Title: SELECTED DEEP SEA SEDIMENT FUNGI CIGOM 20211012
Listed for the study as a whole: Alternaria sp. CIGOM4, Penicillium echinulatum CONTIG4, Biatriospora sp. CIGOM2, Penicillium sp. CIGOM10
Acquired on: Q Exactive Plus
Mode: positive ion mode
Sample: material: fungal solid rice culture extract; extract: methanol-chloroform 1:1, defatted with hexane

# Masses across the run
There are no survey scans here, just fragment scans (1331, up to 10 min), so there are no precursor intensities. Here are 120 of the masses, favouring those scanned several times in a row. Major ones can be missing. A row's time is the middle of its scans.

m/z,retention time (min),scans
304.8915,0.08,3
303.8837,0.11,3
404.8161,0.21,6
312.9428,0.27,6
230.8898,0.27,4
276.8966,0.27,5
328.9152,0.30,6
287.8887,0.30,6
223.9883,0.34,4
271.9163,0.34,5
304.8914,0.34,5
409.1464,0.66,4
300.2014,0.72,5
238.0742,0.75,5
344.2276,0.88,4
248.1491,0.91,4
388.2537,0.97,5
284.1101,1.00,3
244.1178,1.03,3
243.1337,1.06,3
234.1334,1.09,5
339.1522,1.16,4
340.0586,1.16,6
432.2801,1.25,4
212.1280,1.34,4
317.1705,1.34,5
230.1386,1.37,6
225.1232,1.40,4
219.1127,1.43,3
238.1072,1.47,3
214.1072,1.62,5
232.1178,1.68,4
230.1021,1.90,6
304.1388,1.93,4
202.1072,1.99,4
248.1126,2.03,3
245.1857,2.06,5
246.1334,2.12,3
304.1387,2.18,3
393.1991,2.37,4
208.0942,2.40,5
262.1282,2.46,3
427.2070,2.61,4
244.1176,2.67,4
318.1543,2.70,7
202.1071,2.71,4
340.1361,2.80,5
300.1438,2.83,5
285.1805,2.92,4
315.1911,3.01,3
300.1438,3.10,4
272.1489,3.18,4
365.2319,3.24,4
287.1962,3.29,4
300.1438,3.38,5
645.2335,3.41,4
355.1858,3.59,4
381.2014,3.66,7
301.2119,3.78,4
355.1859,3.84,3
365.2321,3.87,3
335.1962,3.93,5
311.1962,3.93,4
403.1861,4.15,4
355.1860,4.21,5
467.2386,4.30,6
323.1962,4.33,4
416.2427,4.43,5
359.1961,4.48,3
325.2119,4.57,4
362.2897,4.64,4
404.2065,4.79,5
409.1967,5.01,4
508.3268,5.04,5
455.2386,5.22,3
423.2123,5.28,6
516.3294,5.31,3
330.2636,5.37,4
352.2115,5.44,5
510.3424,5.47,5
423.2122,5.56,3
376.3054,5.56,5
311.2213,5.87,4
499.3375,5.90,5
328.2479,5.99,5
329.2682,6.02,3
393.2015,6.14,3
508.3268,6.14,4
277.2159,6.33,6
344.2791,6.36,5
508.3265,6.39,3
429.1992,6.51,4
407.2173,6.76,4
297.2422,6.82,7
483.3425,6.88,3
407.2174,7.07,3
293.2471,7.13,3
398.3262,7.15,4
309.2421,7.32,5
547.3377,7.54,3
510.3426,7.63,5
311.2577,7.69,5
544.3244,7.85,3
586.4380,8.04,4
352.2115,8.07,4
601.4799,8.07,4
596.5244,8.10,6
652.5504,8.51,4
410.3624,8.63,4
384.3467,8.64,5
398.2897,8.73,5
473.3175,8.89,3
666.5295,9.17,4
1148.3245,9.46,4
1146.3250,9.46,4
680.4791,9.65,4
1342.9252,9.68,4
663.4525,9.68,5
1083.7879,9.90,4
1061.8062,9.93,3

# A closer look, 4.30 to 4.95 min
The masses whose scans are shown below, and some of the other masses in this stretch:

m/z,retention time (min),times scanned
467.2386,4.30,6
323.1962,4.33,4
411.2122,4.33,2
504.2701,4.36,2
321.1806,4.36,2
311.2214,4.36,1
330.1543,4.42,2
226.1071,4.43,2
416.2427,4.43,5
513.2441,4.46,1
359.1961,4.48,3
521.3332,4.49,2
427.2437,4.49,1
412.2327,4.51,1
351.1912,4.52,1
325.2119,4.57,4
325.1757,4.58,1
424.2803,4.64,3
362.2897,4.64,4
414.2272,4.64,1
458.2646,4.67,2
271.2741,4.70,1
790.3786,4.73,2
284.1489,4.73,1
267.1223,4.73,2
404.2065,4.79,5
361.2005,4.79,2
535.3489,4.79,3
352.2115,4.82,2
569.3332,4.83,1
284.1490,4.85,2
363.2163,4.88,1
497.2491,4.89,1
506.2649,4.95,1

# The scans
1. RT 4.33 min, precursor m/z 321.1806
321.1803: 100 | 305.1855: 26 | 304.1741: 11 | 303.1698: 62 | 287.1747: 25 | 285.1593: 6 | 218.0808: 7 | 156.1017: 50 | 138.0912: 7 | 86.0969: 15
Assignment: Likely formula C17H24N2O4 ([M+H]+, ion C17H25N2O4+).

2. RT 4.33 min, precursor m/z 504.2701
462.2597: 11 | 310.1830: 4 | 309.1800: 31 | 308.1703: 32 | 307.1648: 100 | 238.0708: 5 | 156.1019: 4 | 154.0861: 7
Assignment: Ion formula probably C26H38N3O7+.

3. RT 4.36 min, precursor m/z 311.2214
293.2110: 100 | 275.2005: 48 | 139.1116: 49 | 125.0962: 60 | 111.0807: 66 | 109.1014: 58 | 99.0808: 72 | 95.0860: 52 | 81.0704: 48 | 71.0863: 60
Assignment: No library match. No confident formula. Mass differences fit H2O to 293.2110, 2 H2O to 275.2005. Low-mass fragments fit 139.1116 C9H15O+, 125.0962 C8H13O+, 111.0807 C7H11O+, 109.1014 C8H13+, 99.0808 C6H11O+, 95.0860 C7H11+, 81.0704 C6H9+.

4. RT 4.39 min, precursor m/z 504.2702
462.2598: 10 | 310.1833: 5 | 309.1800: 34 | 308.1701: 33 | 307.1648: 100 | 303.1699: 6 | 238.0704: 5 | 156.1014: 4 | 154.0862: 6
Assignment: Ion formula probably C26H38N3O7+.

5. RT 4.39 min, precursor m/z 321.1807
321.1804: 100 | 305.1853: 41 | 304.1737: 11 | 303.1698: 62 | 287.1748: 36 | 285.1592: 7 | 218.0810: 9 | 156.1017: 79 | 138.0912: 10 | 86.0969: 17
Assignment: Likely formula C17H24N2O4 ([M+H]+, ion C17H25N2O4+).

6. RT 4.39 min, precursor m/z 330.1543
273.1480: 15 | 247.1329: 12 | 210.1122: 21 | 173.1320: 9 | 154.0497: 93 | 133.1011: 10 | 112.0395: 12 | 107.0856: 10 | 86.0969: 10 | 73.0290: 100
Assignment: Ion formula probably C15H24NO7+. Estimated probability 0.78.
Peak assignments: m/z 73.0290 C3H5O2+ | m/z 86.0969 C5H12N+ | m/z 107.0856 C8H11+ | m/z 112.0395 C5H6NO2+ | m/z 133.1011 C10H13+ loss of C5H11NO7 | m/z 154.0497 C7H8NO3+ loss of C8H16O4 | m/z 173.1320 C13H17+ loss of C2H7NO7 | m/z 210.1122 C11H16NO3+ loss of C4H8O4

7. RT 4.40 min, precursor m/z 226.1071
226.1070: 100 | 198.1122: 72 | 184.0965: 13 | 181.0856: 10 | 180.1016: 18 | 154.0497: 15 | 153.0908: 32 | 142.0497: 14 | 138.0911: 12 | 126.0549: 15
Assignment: Likely formula C11H15NO4 ([M+H]+, ion C11H16NO4+). Estimated probability 0.82.
Peak assignments: m/z 126.0549 C6H8NO2+ loss of C5H8O2 | m/z 138.0911 C8H12NO+ loss of C3H4O3 | m/z 142.0497 C6H8NO3+ loss of C5H8O | m/z 153.0908 C9H13O2+ loss of C2H3NO2 | m/z 154.0497 C7H8NO3+ loss of C4H8O | m/z 180.1016 C10H14NO2+ loss of CH2O2 | m/z 181.0856 C10H13O3+ loss of CH3NO | m/z 184.0965 C9H14NO3+ loss of C2H2O | m/z 198.1122 C10H16NO3+ loss of CO | m/z 226.1070 C11H16NO4+ precursor

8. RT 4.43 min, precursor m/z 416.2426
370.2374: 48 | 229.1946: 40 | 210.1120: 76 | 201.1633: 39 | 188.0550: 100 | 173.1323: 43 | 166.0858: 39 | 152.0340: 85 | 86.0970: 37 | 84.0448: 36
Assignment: Likely formula C24H33NO5 ([M+H]+, ion C24H34NO5+). Estimated probability 0.97.
Peak assignments: m/z 84.0448 C4H6NO+ | m/z 86.0970 C5H12N+ | m/z 152.0340 C7H6NO3+ | m/z 166.0858 C9H12NO2+ | m/z 173.1323 C13H17+ | m/z 188.0550 C7H10NO5+ | m/z 201.1633 C15H21+ | m/z 210.1120 C11H16NO3+ | m/z 229.1946 C17H25+ loss of C7H9NO5 | m/z 370.2374 C23H32NO3+ loss of CH2O2

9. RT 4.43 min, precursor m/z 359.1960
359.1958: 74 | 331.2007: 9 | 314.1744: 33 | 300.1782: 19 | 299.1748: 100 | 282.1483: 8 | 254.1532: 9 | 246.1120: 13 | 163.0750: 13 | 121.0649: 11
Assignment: Likely formula C20H26N2O4 ([M+H]+, ion C20H27N2O4+).

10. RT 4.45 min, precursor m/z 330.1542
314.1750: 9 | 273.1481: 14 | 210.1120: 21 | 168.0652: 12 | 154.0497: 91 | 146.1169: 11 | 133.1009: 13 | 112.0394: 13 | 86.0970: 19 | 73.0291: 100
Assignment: Ion formula probably C15H24NO7+. Estimated probability 0.78.
Peak assignments: m/z 73.0291 C3H5O2+ | m/z 86.0970 C5H12N+ | m/z 112.0394 C5H6NO2+ | m/z 133.1009 C10H13+ loss of C5H11NO7 | m/z 146.1169 C7H16NO2+ loss of C8H8O5 | m/z 154.0497 C7H8NO3+ loss of C8H16O4 | m/z 168.0652 C8H10NO3+ loss of C7H14O4 | m/z 210.1120 C11H16NO3+ loss of C4H8O4

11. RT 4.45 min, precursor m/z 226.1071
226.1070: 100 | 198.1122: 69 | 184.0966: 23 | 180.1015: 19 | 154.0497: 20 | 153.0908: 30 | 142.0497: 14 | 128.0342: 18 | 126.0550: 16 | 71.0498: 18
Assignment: Likely formula C11H15NO4 ([M+H]+, ion C11H16NO4+). Estimated probability 0.82.
Peak assignments: m/z 71.0498 C4H7O+ loss of C7H9NO3 | m/z 126.0550 C6H8NO2+ loss of C5H8O2 | m/z 128.0342 C5H6NO3+ loss of C6H10O | m/z 142.0497 C6H8NO3+ loss of C5H8O | m/z 153.0908 C9H13O2+ loss of C2H3NO2 | m/z 154.0497 C7H8NO3+ loss of C4H8O | m/z 180.1015 C10H14NO2+ loss of CH2O2 | m/z 184.0966 C9H14NO3+ loss of C2H2O | m/z 198.1122 C10H16NO3+ loss of CO | m/z 226.1070 C11H16NO4+ precursor

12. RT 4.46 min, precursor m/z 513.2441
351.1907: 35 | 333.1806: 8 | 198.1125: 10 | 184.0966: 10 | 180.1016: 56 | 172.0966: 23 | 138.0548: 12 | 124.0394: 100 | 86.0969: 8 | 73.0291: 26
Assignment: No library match. No confident formula. Low-mass fragments fit 138.0548 C7H8NO2+, 124.0394 C6H6NO2+, 86.0969 C5H12N+.

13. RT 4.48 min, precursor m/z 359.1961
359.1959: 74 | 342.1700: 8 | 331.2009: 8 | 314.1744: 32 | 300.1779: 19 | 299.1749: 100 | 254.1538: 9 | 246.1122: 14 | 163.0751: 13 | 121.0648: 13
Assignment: Likely formula C20H26N2O4 ([M+H]+, ion C20H27N2O4+).

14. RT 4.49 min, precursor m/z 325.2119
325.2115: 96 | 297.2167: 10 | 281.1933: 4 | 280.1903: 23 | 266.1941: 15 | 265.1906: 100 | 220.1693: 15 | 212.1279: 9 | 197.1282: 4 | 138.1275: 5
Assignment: Likely formula C17H28N2O4 ([M+H]+, ion C17H29N2O4+).

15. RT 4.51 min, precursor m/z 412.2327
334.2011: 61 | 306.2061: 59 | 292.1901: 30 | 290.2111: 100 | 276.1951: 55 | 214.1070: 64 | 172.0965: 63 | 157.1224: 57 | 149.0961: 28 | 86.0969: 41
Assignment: Ion formula probably C21H34NO7+. Estimated probability 0.62.
Peak assignments: m/z 86.0969 C5H12N+ | m/z 149.0961 C10H13O+ | m/z 157.1224 C9H17O2+ | m/z 172.0965 C8H14NO3+ | m/z 214.1070 C10H16NO4+ loss of C11H18O3 | m/z 290.2111 C18H28NO2+ loss of C3H6O5 | m/z 306.2061 C18H28NO3+ loss of C3H6O4 | m/z 334.2011 C19H28NO4+ loss of C2H6O3

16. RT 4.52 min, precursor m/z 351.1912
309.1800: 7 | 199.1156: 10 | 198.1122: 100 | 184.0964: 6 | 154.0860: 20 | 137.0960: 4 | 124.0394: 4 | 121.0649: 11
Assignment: Likely formula C18H26N2O5 ([M+H]+, ion C18H27N2O5+). Estimated probability 0.78.
Peak assignments: m/z 121.0649 C8H9O+ | m/z 124.0394 C6H6NO2+ | m/z 137.0960 C9H13O+ | m/z 154.0860 C8H12NO2+ loss of C10H15NO3 | m/z 184.0964 C9H14NO3+ loss of C9H13NO2 | m/z 198.1122 C10H16NO3+ loss of C8H11NO2

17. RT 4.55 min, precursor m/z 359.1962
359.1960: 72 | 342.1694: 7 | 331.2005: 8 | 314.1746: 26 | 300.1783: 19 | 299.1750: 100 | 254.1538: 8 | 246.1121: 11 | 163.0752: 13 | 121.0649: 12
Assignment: Likely formula C20H26N2O4 ([M+H]+, ion C20H27N2O4+).

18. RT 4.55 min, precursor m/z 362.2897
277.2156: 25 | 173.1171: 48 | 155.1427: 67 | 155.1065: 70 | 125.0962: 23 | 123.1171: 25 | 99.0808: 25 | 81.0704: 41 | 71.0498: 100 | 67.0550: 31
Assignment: A weak lead: FA 19:1;O3, C19H36O5, [M+NH4]+. Estimated probability 0.63.
Peak assignments: m/z 67.0550 C5H7+ | m/z 71.0498 C4H7O+ | m/z 81.0704 C6H9+ | m/z 99.0808 C6H11O+ | m/z 123.1171 C9H15+ | m/z 125.0962 C8H13O+ | m/z 155.1065 C9H15O2+ | m/z 155.1427 C10H19O+ | m/z 173.1171 C9H17O3+ loss of C10H23NO2

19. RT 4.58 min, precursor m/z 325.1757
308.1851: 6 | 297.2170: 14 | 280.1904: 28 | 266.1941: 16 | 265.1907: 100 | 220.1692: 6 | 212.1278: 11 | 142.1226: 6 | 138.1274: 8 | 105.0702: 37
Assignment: Ion formula probably C16H25N2O5+. This ion alone may not settle the call. Estimated probability 0.90.
Peak assignments: m/z 105.0702 C8H9+ | m/z 138.1274 C9H16N+ loss of C7H9NO5 | m/z 142.1226 C8H16NO+ loss of C8H9NO4 | m/z 212.1278 C11H18NO3+ loss of C5H7NO2 | m/z 220.1692 C14H22NO+ loss of C2H3NO4

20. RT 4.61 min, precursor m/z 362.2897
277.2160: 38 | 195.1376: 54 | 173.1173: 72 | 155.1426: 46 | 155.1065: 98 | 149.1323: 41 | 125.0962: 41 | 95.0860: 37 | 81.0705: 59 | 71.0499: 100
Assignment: Likely formula C19H36O5 ([M+NH4]+, ion C19H40NO5+). Estimated probability 0.91. Likely class: Fatty Acyls.
Peak assignments: m/z 71.0499 C4H7O+ | m/z 81.0705 C6H9+ | m/z 95.0860 C7H11+ | m/z 125.0962 C8H13O+ | m/z 149.1323 C11H17+ | m/z 155.1065 C9H15O2+ | m/z 155.1426 C10H19O+ | m/z 173.1173 C9H17O3+ loss of C10H23NO2 | m/z 195.1376 C12H19O2+ | m/z 277.2160 C18H29O2+

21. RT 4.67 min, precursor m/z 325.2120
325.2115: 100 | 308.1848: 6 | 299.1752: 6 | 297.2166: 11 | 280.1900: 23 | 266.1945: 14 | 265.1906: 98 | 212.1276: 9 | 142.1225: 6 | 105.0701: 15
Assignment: Likely formula C17H28N2O4 ([M+H]+, ion C17H29N2O4+).

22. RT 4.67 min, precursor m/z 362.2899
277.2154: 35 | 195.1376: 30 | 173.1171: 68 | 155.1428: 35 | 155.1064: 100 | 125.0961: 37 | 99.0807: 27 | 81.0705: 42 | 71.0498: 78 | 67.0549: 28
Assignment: Likely formula C19H36O5 ([M+NH4]+, ion C19H40NO5+). Estimated probability 0.91. Likely class: Fatty Acyls.
Peak assignments: m/z 67.0549 C5H7+ | m/z 71.0498 C4H7O+ | m/z 81.0705 C6H9+ | m/z 99.0807 C6H11O+ | m/z 125.0961 C8H13O+ | m/z 155.1064 C9H15O2+ | m/z 155.1428 C10H19O+ | m/z 173.1171 C9H17O3+ loss of C10H23NO2 | m/z 195.1376 C12H19O2+

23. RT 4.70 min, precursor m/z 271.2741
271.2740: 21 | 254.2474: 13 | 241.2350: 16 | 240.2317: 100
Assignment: [M+H]+ of C16H34N2O; a weak lead is N-[3-(methylamino)propyl]dodecanamide, CCCCCCCCCCCC(=O)NCCCNC or something close to it. Estimated probability 0.65.
Peak assignments: m/z 240.2317 C15H30NO+ loss of CH5N | m/z 254.2474 C16H32NO+ loss of NH3 | m/z 271.2740 C16H35N2O+ precursor

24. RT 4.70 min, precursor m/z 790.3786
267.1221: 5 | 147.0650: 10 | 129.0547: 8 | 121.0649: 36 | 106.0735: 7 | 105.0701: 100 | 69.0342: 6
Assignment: Ion formula probably C44H56NO12+. This ion alone may not settle the call. Estimated probability 0.66.
Peak assignments: m/z 69.0342 C4H5O+ | m/z 105.0701 C8H9+ | m/z 121.0649 C8H9O+ | m/z 129.0547 C6H9O3+ | m/z 147.0650 C6H11O4+

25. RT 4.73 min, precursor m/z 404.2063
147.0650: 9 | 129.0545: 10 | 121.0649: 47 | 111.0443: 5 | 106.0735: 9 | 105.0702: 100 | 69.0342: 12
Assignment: Likely formula C22H26O6 ([M+NH4]+, ion C22H30NO6+). Estimated probability 0.98.
Structure candidates for C22H26O6 [M+NH4]+, most likely first: Cc1ccc(C2OC3COC(c4ccc(C)cc4)OC3C(C(O)CO)O2)cc1: 47% | Cc1ccc(C2OCC(C(O)C(O)C3COC(c4ccc(C)cc4)O3)O2)cc1: 9% | Cc1ccccc1C1OC2COC(c3ccccc3C)OC2C(C(O)CO)O1: 4% | Cc1ccc(C2OCC(C3OC(c4ccc(C)cc4)OC3C(O)CO)O2)cc1: 3% | not listed: 37%
Peak assignments: m/z 69.0342 C4H5O+ | m/z 105.0702 C8H9+ | m/z 111.0443 C6H7O2+ | m/z 121.0649 C8H9O+ | m/z 129.0545 C6H9O3+ | m/z 147.0650 C6H11O4+

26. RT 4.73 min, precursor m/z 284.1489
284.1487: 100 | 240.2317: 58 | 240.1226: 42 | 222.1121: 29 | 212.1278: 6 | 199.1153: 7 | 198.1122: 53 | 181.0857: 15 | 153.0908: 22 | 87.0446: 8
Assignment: Likely formula C14H21NO5 ([M+H]+, ion C14H22NO5+). Estimated probability 0.91.
Peak assignments: m/z 87.0446 C4H7O2+ loss of C10H15NO3 | m/z 153.0908 C9H13O2+ loss of C5H9NO3 | m/z 181.0857 C10H13O3+ loss of C4H9NO2 | m/z 198.1122 C10H16NO3+ loss of C4H6O2 | m/z 212.1278 C11H18NO3+ loss of C3H4O2 | m/z 222.1121 C12H16NO3+ loss of C2H6O2 | m/z 240.1226 C12H18NO4+ loss of C2H4O | m/z 284.1487 C14H22NO5+ precursor

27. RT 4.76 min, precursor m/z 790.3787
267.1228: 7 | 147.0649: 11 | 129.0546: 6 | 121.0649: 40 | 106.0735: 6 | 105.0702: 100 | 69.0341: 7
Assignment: Elutes with scan 25, and together they fit one molecule, C22H26O6, as [M+NH4]+ there and [2M+NH4]+ here. That would make the ion C44H56NO12+.
Peak assignments: m/z 69.0341 C4H5O+ | m/z 105.0702 C8H9+ | m/z 121.0649 C8H9O+ | m/z 129.0546 C6H9O3+ | m/z 147.0649 C6H11O4+ | m/z 267.1228 C14H19O5+

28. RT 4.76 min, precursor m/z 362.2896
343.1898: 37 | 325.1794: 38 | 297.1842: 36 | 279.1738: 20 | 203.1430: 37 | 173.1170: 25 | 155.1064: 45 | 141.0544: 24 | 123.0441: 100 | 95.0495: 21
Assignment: Ion formula probably C19H40NO5+. Estimated probability 0.57.
Peak assignments: m/z 95.0495 C6H7O+ | m/z 123.0441 C7H7O2+ | m/z 141.0544 C7H9O3+ | m/z 155.1064 C9H15O2+ | m/z 173.1170 C9H17O3+ loss of C10H23NO2

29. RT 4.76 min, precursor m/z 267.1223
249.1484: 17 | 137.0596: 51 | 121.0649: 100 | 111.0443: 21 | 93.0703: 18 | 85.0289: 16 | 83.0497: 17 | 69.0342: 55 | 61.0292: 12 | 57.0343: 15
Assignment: The ion is C14H19O5+. Estimated probability 1.00.
Peak assignments: m/z 57.0343 C3H5O+ | m/z 61.0292 C2H5O2+ | m/z 69.0342 C4H5O+ loss of C10H14O4 | m/z 83.0497 C5H7O+ loss of C9H12O4 | m/z 85.0289 C4H5O2+ loss of C10H14O3 | m/z 93.0703 C7H9+ loss of C7H10O5 | m/z 111.0443 C6H7O2+ loss of C8H12O3 | m/z 121.0649 C8H9O+ loss of C6H10O4 | m/z 137.0596 C8H9O2+ loss of C6H10O3

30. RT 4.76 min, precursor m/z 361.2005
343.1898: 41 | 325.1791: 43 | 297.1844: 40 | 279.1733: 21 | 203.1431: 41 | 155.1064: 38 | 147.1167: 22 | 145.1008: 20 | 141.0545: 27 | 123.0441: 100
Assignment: Likely formula C21H28O5 ([M+H]+, ion C21H29O5+). Estimated probability 0.88. Likely class: Prenol lipids.
Peak assignments: m/z 123.0441 C7H7O2+ | m/z 141.0545 C7H9O3+ | m/z 145.1008 C11H13+ | m/z 147.1167 C11H15+ | m/z 155.1064 C9H15O2+ | m/z 203.1431 C14H19O+ loss of C7H10O4

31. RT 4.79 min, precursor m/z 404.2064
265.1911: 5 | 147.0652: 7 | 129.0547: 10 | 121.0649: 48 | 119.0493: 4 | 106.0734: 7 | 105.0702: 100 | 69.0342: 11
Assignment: Likely formula C22H26O6 ([M+NH4]+, ion C22H30NO6+). Estimated probability 0.97.
Structure candidates for C22H26O6 [M+NH4]+, most likely first: Cc1ccc(C2OC3COC(c4ccc(C)cc4)OC3C(C(O)CO)O2)cc1: 47% | Cc1ccc(C2OCC(C(O)C(O)C3COC(c4ccc(C)cc4)O3)O2)cc1: 9% | Cc1ccccc1C1OC2COC(c3ccccc3C)OC2C(C(O)CO)O1: 4% | Cc1ccc(C2OCC(C3OC(c4ccc(C)cc4)OC3C(O)CO)O2)cc1: 3% | not listed: 37%
Peak assignments: m/z 69.0342 C4H5O+ | m/z 105.0702 C8H9+ | m/z 119.0493 C8H7O+ | m/z 121.0649 C8H9O+ | m/z 129.0547 C6H9O3+ | m/z 147.0652 C6H11O4+

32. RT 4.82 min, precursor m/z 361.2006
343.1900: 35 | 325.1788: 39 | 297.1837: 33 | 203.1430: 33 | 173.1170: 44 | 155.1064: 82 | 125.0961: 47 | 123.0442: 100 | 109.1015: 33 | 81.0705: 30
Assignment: Likely formula C21H28O5 ([M+H]+, ion C21H29O5+). Estimated probability 0.84.
Structure candidates for C21H28O5 [M+H]+, most likely first: TCA 11a, CC(=CCCC(C)C1=CCC2(C)OC3=C(CC12)C(=O)CCC3O)C(=O)O: 6% | Tricycloalternarene N, CC(=CCCC(C)C1=CCC2(C)OC3=C(CC12)C(=O)C(O)CC3)C(=O)O: 4% | not listed: 90%
Peak assignments: m/z 81.0705 C6H9+ | m/z 109.1015 C8H13+ | m/z 123.0442 C7H7O2+ | m/z 125.0961 C8H13O+ | m/z 155.1064 C9H15O2+ | m/z 173.1170 C9H17O3+ loss of C12H12O2 | m/z 203.1430 C14H19O+ loss of C7H10O4

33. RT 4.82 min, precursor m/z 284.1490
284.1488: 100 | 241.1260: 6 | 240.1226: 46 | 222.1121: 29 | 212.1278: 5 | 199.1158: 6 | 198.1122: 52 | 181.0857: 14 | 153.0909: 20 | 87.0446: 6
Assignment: Likely formula C14H21NO5 ([M+H]+, ion C14H22NO5+). Estimated probability 0.94.
Peak assignments: m/z 87.0446 C4H7O2+ loss of C10H15NO3 | m/z 153.0909 C9H13O2+ loss of C5H9NO3 | m/z 181.0857 C10H13O3+ loss of C4H9NO2 | m/z 198.1122 C10H16NO3+ loss of C4H6O2 | m/z 212.1278 C11H18NO3+ loss of C3H4O2 | m/z 222.1121 C12H16NO3+ loss of C2H6O2 | m/z 240.1226 C12H18NO4+ loss of C2H4O | m/z 284.1488 C14H22NO5+ precursor

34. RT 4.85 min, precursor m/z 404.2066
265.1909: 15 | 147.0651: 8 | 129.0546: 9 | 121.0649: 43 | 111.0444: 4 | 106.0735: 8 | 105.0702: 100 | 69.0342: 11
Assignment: The ion is C22H30NO6+. Estimated probability 1.00.
Peak assignments: m/z 69.0342 C4H5O+ | m/z 105.0702 C8H9+ | m/z 111.0444 C6H7O2+ | m/z 121.0649 C8H9O+ | m/z 129.0546 C6H9O3+ | m/z 147.0651 C6H11O4+

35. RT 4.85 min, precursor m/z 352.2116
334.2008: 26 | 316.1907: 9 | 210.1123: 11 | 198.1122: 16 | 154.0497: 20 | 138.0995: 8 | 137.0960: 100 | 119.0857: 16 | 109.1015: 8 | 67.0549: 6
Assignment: Likely formula C19H29NO5 ([M+H]+, ion C19H30NO5+). Estimated probability 0.87.
Peak assignments: m/z 67.0549 C5H7+ | m/z 109.1015 C8H13+ | m/z 119.0857 C9H11+ | m/z 137.0960 C9H13O+ | m/z 154.0497 C7H8NO3+ loss of C12H22O2 | m/z 198.1122 C10H16NO3+ loss of C9H14O2 | m/z 210.1123 C11H16NO3+ loss of C8H14O2 | m/z 316.1907 C19H26NO3+ loss of 2 H2O

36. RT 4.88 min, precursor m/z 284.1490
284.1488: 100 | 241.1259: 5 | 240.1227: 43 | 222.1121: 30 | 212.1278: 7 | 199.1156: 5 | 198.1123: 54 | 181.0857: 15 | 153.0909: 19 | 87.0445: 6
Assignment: Likely formula C14H21NO5 ([M+H]+, ion C14H22NO5+). Estimated probability 0.94.
Peak assignments: m/z 87.0445 C4H7O2+ loss of C10H15NO3 | m/z 153.0909 C9H13O2+ loss of C5H9NO3 | m/z 181.0857 C10H13O3+ loss of C4H9NO2 | m/z 198.1123 C10H16NO3+ loss of C4H6O2 | m/z 212.1278 C11H18NO3+ loss of C3H4O2 | m/z 222.1121 C12H16NO3+ loss of C2H6O2 | m/z 240.1227 C12H18NO4+ loss of C2H4O | m/z 284.1488 C14H22NO5+ precursor

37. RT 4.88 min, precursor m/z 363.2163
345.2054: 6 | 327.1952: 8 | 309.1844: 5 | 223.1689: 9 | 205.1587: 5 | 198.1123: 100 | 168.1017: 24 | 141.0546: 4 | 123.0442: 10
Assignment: Likely formula C21H30O5 ([M+H]+, ion C21H31O5+). Much of the strong signal is not assigned to this ion.

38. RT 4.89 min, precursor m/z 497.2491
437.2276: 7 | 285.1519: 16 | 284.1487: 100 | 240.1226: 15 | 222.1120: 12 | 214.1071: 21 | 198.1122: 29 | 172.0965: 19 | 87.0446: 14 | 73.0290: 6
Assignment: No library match. No confident formula. Low-mass fragments fit 87.0446 C4H7O2+.

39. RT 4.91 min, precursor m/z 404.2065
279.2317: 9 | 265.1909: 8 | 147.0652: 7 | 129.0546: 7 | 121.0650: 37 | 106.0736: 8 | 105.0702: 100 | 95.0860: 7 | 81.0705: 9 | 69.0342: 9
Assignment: Likely formula C22H26O6 ([M+NH4]+, ion C22H30NO6+). Estimated probability 0.92.
Structure candidates for C22H26O6 [M+NH4]+, most likely first: Cc1ccc(C2OC3COC(c4ccc(C)cc4)OC3C(C(O)CO)O2)cc1: 47% | Cc1ccc(C2OCC(C(O)C(O)C3COC(c4ccc(C)cc4)O3)O2)cc1: 9% | Cc1ccccc1C1OC2COC(c3ccccc3C)OC2C(C(O)CO)O1: 4% | Cc1ccc(C2OCC(C3OC(c4ccc(C)cc4)OC3C(O)CO)O2)cc1: 3% | not listed: 37%
Peak assignments: m/z 69.0342 C4H5O+ | m/z 81.0705 C6H9+ | m/z 95.0860 C7H11+ | m/z 105.0702 C8H9+ | m/z 121.0650 C8H9O+ | m/z 129.0546 C6H9O3+ | m/z 147.0652 C6H11O4+

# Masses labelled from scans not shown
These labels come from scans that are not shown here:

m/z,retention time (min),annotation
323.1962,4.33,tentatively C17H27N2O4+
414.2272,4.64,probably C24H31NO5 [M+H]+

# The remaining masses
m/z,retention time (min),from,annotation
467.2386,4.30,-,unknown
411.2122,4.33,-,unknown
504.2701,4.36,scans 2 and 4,tentatively C26H38N3O7+
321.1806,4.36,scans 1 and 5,probably C17H24N2O4 [M+H]+
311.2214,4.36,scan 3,unknown
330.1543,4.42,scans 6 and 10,tentatively C15H24NO7+
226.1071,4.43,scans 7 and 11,probably C11H15NO4 [M+H]+
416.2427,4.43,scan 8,probably C24H33NO5 [M+H]+
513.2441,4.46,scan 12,unknown
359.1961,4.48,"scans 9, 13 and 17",probably C20H26N2O4 [M+H]+
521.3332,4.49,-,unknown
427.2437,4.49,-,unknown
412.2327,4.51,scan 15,tentatively C21H34NO7+
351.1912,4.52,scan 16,probably C18H26N2O5 [M+H]+
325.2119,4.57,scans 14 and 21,probably C17H28N2O4 [M+H]+
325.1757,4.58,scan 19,tentatively C16H25N2O5+
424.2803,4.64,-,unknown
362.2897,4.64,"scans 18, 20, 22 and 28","tentatively FA 19:1;O3, C19H36O5 [M+NH4]+"
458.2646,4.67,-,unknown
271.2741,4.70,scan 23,"tentatively N-[3-(methylamino)propyl]dodecanamide or an isomer, C16H34N2O [M+H]+, usually a lab contaminant"
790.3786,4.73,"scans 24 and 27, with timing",probably [2M+NH4]+ of the molecule that gives 404.2065 (C22H26O6)
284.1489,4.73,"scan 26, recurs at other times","probably C14H21NO5 [M+H]+ (perhaps background, or a peak's tail)"
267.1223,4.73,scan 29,C14H19O5+
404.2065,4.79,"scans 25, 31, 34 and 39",probably C22H26O6 [M+NH4]+
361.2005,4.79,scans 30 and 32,probably C21H28O5 [M+H]+
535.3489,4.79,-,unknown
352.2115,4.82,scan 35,probably C19H29NO5 [M+H]+
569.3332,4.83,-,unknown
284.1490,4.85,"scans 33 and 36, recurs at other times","probably C14H21NO5 [M+H]+ (perhaps background, or a peak's tail)"
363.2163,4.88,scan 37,probably C21H30O5 [M+H]+ (the spectrum may be mixed)
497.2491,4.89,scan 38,unknown
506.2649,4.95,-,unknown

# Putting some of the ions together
- At 4.79 min, 2 masses probably come from one molecule, C22H26O6: 404.2065 [M+NH4]+ and 790.3786 [2M+NH4]+.